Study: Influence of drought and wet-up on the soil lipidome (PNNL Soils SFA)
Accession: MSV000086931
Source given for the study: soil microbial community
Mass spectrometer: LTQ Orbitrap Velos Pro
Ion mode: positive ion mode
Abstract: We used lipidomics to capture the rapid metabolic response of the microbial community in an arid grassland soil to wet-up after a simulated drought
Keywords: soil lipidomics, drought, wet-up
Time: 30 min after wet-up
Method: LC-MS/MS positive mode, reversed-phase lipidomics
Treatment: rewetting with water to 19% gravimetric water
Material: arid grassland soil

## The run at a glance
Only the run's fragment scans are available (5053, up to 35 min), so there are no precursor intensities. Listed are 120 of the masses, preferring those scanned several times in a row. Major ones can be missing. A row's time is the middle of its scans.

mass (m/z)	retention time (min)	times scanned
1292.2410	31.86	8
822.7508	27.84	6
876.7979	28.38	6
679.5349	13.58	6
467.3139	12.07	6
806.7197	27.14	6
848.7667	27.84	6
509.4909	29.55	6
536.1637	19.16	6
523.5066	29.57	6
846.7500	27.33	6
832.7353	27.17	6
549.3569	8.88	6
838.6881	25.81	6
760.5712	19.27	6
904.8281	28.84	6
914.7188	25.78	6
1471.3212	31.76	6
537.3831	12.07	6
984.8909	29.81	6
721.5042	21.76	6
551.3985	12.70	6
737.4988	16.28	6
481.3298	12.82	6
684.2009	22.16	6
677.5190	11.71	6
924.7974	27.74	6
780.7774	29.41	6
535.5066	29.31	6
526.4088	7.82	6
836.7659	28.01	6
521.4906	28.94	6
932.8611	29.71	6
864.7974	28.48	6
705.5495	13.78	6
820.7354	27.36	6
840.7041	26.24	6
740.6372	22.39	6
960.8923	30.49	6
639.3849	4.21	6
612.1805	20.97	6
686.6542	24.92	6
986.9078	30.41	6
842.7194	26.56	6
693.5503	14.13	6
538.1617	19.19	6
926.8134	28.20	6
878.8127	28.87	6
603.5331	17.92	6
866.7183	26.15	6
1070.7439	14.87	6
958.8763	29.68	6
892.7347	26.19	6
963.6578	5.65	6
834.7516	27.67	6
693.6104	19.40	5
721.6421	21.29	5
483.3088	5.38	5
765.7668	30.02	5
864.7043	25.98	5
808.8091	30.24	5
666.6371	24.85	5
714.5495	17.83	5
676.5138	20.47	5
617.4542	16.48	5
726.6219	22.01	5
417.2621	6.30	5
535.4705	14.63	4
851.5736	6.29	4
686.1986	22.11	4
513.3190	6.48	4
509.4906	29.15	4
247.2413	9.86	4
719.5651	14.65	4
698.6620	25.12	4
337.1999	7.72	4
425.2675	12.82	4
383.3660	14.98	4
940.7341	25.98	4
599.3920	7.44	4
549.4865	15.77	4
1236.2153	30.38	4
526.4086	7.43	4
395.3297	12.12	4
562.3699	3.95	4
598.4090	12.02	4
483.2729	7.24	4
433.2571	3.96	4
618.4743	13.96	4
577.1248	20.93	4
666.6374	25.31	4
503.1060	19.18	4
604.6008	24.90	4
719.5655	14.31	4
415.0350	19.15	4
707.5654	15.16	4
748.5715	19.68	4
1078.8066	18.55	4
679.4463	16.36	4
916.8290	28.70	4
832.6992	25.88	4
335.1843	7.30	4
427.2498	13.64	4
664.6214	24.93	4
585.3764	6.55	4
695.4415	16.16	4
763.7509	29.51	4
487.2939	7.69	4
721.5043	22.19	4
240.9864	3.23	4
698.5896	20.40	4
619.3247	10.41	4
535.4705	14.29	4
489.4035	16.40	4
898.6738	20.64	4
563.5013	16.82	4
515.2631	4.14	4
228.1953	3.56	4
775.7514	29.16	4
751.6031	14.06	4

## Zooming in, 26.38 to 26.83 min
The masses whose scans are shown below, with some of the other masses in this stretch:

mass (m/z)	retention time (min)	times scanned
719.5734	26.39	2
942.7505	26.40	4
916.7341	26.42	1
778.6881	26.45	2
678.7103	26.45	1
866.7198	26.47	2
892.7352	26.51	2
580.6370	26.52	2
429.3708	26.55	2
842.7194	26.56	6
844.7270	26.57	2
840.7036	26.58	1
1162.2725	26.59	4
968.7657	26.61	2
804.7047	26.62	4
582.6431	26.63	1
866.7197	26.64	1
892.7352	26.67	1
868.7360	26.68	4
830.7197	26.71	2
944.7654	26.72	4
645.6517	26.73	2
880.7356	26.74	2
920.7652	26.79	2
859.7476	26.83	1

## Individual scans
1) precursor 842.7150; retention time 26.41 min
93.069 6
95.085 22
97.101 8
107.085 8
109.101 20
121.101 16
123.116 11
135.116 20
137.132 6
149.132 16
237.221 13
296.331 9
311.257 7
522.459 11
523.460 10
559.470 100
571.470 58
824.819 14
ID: C53H96NO6+; most likely C53H92O6 as [M+NH4]+. No structure assigned. Likely class: Glycerolipids.
Assigned peaks: 571.470 C37H63O4+; 559.470 C36H63O4+; 311.257 C19H35O3+; 296.331 C20H42N+; 237.221 C16H29O+; 149.132 C11H17+; 137.132 C10H17+; 135.116 C10H15+; 123.116 C9H15+; 121.101 C9H13+; 109.101 C8H13+; 107.085 C8H11+; 97.101 C7H13+; 95.085 C7H11+; 93.069 C7H9+

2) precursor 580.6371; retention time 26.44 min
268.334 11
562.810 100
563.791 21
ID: Likely inorganic or metal-containing ion. This scan alone may not settle the call.

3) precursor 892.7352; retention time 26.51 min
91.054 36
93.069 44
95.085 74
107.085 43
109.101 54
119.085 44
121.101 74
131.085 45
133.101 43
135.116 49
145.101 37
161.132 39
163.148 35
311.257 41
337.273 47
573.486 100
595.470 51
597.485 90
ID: triacylglycerol; TG 54:8; C57H94O6; [M+NH4]+. Only the total of carbons and double bonds is known.
Assigned peaks: 597.485 C39H65O4+; 595.470 C39H63O4+; 573.486 C37H65O4+; 337.273 C21H37O3+; 311.257 C19H35O3+; 163.148 C12H19+; 161.132 C12H17+; 145.101 C11H13+; 135.116 C10H15+; 133.101 C10H13+; 131.085 C10H11+; 121.101 C9H13+; 119.085 C9H11+; 109.101 C8H13+; 107.085 C8H11+; 95.085 C7H11+; 93.069 C7H9+; 91.054 C7H7+

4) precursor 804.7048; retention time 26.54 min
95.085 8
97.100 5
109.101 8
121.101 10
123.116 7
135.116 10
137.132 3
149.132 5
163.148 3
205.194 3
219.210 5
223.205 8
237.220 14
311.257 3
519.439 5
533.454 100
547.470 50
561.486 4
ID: [M+NH4]+ of TG 47:3, C50H90O6 (rule-based lipid annotation).
Assigned peaks: 561.486 C36H65O4+; 547.470 C35H63O4+; 533.454 C34H61O4+; 519.439 C33H59O4+; 237.220 C16H29O+; 223.205 C15H27O+; 219.210 C16H27+; 149.132 C11H17+; 135.116 C10H15+; 123.116 C9H15+; 121.101 C9H13+; 109.101 C8H13+; 97.100 C7H13+; 95.085 C7H11+

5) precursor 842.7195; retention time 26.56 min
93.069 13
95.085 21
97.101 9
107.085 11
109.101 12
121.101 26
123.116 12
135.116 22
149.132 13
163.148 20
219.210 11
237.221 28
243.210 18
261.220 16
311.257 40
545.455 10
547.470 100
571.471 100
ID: triacylglycerol; TG 50:5; C53H92O6; [M+NH4]+.
Assigned peaks: 571.471 C37H63O4+; 547.470 C35H63O4+; 545.455 C35H61O4+; 311.257 C19H35O3+; 261.220 C18H29O+; 243.210 C18H27+; 237.221 C16H29O+; 219.210 C16H27+; 163.148 C12H19+; 149.132 C11H17+; 135.116 C10H15+; 123.116 C9H15+; 121.101 C9H13+; 109.101 C8H13+; 107.085 C8H11+; 97.101 C7H13+; 95.085 C7H11+; 93.069 C7H9+

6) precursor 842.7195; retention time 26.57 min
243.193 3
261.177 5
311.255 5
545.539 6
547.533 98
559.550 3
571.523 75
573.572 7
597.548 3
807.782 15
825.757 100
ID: Composition C53H96NO6+; not identified further. This scan alone may not settle the call. Some main peaks are unassigned, so the spectrum may be mixed.

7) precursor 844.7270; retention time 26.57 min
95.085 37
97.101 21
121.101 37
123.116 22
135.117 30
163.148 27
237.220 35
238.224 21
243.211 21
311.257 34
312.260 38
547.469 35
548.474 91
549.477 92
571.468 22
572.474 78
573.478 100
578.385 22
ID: Tentative composition C53H96NO6+. The selected precursor is its M+2 isotope peak.

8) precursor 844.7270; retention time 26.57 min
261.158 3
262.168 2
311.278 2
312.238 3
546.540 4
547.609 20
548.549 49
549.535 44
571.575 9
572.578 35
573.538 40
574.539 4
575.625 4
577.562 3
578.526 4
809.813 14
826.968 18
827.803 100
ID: Composition C53H96NO6+; not identified further. The selected precursor is its M+2 isotope peak.

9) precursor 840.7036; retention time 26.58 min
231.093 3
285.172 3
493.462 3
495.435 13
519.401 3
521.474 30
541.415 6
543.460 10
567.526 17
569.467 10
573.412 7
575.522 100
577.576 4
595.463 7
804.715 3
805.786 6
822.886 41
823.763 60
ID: C53H94NO6+; most likely C53H90O6 as [M+NH4]+. No structure assigned.

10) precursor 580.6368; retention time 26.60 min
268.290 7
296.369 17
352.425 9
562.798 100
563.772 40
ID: Likely inorganic or metal-containing ion. This scan alone may not settle the call.

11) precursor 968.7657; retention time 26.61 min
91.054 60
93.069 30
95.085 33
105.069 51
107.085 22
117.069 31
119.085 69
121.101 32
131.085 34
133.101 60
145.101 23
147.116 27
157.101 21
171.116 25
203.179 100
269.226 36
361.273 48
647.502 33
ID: Lipid: TG 60:12 (C63H98O6, [M+NH4]+).
Assigned peaks: 647.502 C43H67O4+; 361.273 C23H37O3+; 269.226 C20H29+; 203.179 C15H23+; 171.116 C13H15+; 157.101 C12H13+; 147.116 C11H15+; 145.101 C11H13+; 133.101 C10H13+; 131.085 C10H11+; 121.101 C9H13+; 119.085 C9H11+; 117.069 C9H9+; 107.085 C8H11+; 105.069 C8H9+; 95.085 C7H11+; 93.069 C7H9+; 91.054 C7H7+

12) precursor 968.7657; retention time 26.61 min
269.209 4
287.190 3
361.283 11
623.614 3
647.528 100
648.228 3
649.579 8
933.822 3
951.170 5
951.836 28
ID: Composition C63H102NO6+; not identified further. This scan alone may not settle the call.

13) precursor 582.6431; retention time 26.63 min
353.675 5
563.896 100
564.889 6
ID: Likely inorganic or metal-containing ion. This scan alone may not settle the call.

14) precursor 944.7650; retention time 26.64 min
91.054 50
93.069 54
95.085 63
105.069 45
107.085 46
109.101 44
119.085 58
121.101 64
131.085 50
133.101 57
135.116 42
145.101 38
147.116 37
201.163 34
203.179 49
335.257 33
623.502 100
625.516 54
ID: [M+NH4]+ of TG 58:10, C61H98O6 (rule-based lipid annotation).
Assigned peaks: 625.516 C41H69O4+; 623.502 C41H67O4+; 335.257 C21H35O3+; 203.179 C15H23+; 201.163 C15H21+; 147.116 C11H15+; 145.101 C11H13+; 135.116 C10H15+; 133.101 C10H13+; 131.085 C10H11+; 121.101 C9H13+; 119.085 C9H11+; 109.101 C8H13+; 107.085 C8H11+; 105.069 C8H9+; 95.085 C7H11+; 93.069 C7H9+; 91.054 C7H7+

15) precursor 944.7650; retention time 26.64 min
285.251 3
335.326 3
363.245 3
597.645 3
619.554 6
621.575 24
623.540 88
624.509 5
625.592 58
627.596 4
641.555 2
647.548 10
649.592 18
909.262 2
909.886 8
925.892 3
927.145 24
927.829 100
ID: Tentative composition C61H102NO6+.

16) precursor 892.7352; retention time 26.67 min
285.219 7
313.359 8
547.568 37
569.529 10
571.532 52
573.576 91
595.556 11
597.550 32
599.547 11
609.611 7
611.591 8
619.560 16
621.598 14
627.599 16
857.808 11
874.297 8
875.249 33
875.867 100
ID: Tentative composition C57H98NO6+.

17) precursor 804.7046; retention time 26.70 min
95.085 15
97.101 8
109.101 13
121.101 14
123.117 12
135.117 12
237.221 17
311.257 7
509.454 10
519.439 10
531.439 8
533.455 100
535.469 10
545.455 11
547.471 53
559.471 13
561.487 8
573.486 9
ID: [M+NH4]+ of TG 47:3, C50H90O6 (rule-based lipid annotation).
Assigned peaks: 573.486 C37H65O4+; 561.487 C36H65O4+; 559.471 C36H63O4+; 547.471 C35H63O4+; 545.455 C35H61O4+; 535.469 C34H63O4+; 533.455 C34H61O4+; 531.439 C34H59O4+; 519.439 C33H59O4+; 509.454 C32H61O4+; 311.257 C19H35O3+; 237.221 C16H29O+; 135.117 C10H15+; 123.117 C9H15+; 121.101 C9H13+; 109.101 C8H13+; 97.101 C7H13+; 95.085 C7H11+

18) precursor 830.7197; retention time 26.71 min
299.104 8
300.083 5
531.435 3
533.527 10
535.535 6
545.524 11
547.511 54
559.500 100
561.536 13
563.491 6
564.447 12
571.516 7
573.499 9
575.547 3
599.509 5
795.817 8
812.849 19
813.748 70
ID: Tentative composition C52H96NO6+.

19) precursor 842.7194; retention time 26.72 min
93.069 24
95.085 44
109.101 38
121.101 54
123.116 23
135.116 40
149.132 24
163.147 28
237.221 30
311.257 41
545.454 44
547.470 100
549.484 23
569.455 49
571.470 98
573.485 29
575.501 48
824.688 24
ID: Lipid: TG 50:5 (C53H92O6, [M+NH4]+).
Assigned peaks: 824.688 C53H92O6+•; 575.501 C37H67O4+; 573.485 C37H65O4+; 571.470 C37H63O4+; 569.455 C37H61O4+; 549.484 C35H65O4+; 547.470 C35H63O4+; 545.454 C35H61O4+; 311.257 C19H35O3+; 237.221 C16H29O+; 163.147 C12H19+; 149.132 C11H17+; 135.116 C10H15+; 123.116 C9H15+; 121.101 C9H13+; 109.101 C8H13+; 95.085 C7H11+; 93.069 C7H9+

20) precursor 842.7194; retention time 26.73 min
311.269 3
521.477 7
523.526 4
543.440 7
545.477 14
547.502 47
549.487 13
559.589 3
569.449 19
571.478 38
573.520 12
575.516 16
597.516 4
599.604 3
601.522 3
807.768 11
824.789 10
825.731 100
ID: Composition C53H96NO6+; not identified further. Some main peaks are unassigned, so the spectrum may be mixed.

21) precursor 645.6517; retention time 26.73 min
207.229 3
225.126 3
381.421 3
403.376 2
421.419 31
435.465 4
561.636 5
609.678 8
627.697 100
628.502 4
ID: Composition C44H85O2+; not identified further. This scan alone may not settle the call. Some main peaks are unassigned, so the spectrum may be mixed.

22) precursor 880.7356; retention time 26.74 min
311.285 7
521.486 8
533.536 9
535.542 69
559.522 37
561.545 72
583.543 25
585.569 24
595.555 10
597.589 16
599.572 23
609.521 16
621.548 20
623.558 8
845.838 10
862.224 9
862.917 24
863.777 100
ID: Tentative composition C56H98NO6+. Likely class: Glycerolipids.
Assigned peaks: 623.558 C39H75O5+; 609.521 C41H69O3+; 583.543 C40H71O2+; 559.522 C41H67+; 535.542 C36H71O2+

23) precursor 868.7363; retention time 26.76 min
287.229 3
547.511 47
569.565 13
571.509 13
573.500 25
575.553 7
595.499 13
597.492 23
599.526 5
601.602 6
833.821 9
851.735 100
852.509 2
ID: Tentative composition C55H98NO6+. Likely class: Glycerolipids.
Assigned peaks: 851.735 C55H97NO5+•; 575.553 C42H71+; 569.565 C40H73O+; 547.511 C39H65N+•

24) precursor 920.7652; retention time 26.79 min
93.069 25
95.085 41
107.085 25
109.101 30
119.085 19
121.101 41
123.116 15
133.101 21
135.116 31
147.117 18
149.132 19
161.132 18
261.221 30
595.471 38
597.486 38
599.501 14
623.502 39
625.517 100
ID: Level 3: TG 56:8 | C59H98O6 | [M+NH4]+. Only the total of carbons and double bonds is known.
Assigned peaks: 625.517 C41H69O4+; 623.502 C41H67O4+; 599.501 C39H67O4+; 597.486 C39H65O4+; 595.471 C39H63O4+; 261.221 C18H29O+; 161.132 C12H17+; 149.132 C11H17+; 147.117 C11H15+; 135.116 C10H15+; 133.101 C10H13+; 123.116 C9H15+; 121.101 C9H13+; 119.085 C9H11+; 109.101 C8H13+; 107.085 C8H11+; 95.085 C7H11+; 93.069 C7H9+

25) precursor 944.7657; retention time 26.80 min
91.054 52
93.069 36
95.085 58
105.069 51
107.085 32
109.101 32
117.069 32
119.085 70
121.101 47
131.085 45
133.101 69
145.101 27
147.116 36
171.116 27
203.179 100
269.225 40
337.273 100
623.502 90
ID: Lipid: TG 58:10 (C61H98O6, [M+NH4]+).
Assigned peaks: 623.502 C41H67O4+; 337.273 C21H37O3+; 269.225 C20H29+; 203.179 C15H23+; 171.116 C13H15+; 147.116 C11H15+; 145.101 C11H13+; 133.101 C10H13+; 131.085 C10H11+; 121.101 C9H13+; 119.085 C9H11+; 117.069 C9H9+; 109.101 C8H13+; 107.085 C8H11+; 105.069 C8H9+; 95.085 C7H11+; 93.069 C7H9+; 91.054 C7H7+

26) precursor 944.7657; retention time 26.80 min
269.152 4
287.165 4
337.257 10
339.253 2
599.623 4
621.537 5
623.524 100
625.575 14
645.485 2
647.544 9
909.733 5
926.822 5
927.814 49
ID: Composition C61H102NO6+; not identified further. Likely class: Glycerolipids.
Assigned peaks: 909.733 C61H97O5+ (loss of H2O + NH3); 625.575 C39H77O5+; 621.537 C46H69+; 337.257 C17H37O6+

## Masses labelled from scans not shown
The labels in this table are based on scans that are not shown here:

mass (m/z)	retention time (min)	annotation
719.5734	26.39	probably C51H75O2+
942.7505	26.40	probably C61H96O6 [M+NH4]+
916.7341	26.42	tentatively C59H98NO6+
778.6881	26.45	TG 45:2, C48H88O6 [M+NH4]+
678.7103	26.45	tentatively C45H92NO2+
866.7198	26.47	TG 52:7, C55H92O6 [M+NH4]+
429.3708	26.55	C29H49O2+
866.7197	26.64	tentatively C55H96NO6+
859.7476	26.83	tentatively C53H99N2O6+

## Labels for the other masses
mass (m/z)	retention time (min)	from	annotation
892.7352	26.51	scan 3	TG 54:8, C57H94O6 [M+NH4]+
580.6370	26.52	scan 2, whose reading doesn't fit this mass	no label
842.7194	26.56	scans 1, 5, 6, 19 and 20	TG 50:5, C53H92O6 [M+NH4]+
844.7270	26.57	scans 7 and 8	perhaps an isotope peak of C53H96NO6+
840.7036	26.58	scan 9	probably C53H90O6 [M+NH4]+
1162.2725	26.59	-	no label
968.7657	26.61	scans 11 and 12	TG 60:12, C63H98O6 [M+NH4]+
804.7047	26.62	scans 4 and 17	TG 47:3, C50H90O6 [M+NH4]+
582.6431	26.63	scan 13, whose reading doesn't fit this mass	no label
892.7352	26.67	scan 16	tentatively C57H98NO6+
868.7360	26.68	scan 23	tentatively C55H98NO6+
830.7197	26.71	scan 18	tentatively C52H96NO6+
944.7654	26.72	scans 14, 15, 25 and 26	TG 58:10, C61H98O6 [M+NH4]+
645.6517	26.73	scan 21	probably C44H85O2+ (the spectrum may be mixed)
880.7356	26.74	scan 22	tentatively C56H98NO6+
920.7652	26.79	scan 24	TG 56:8, C59H98O6 [M+NH4]+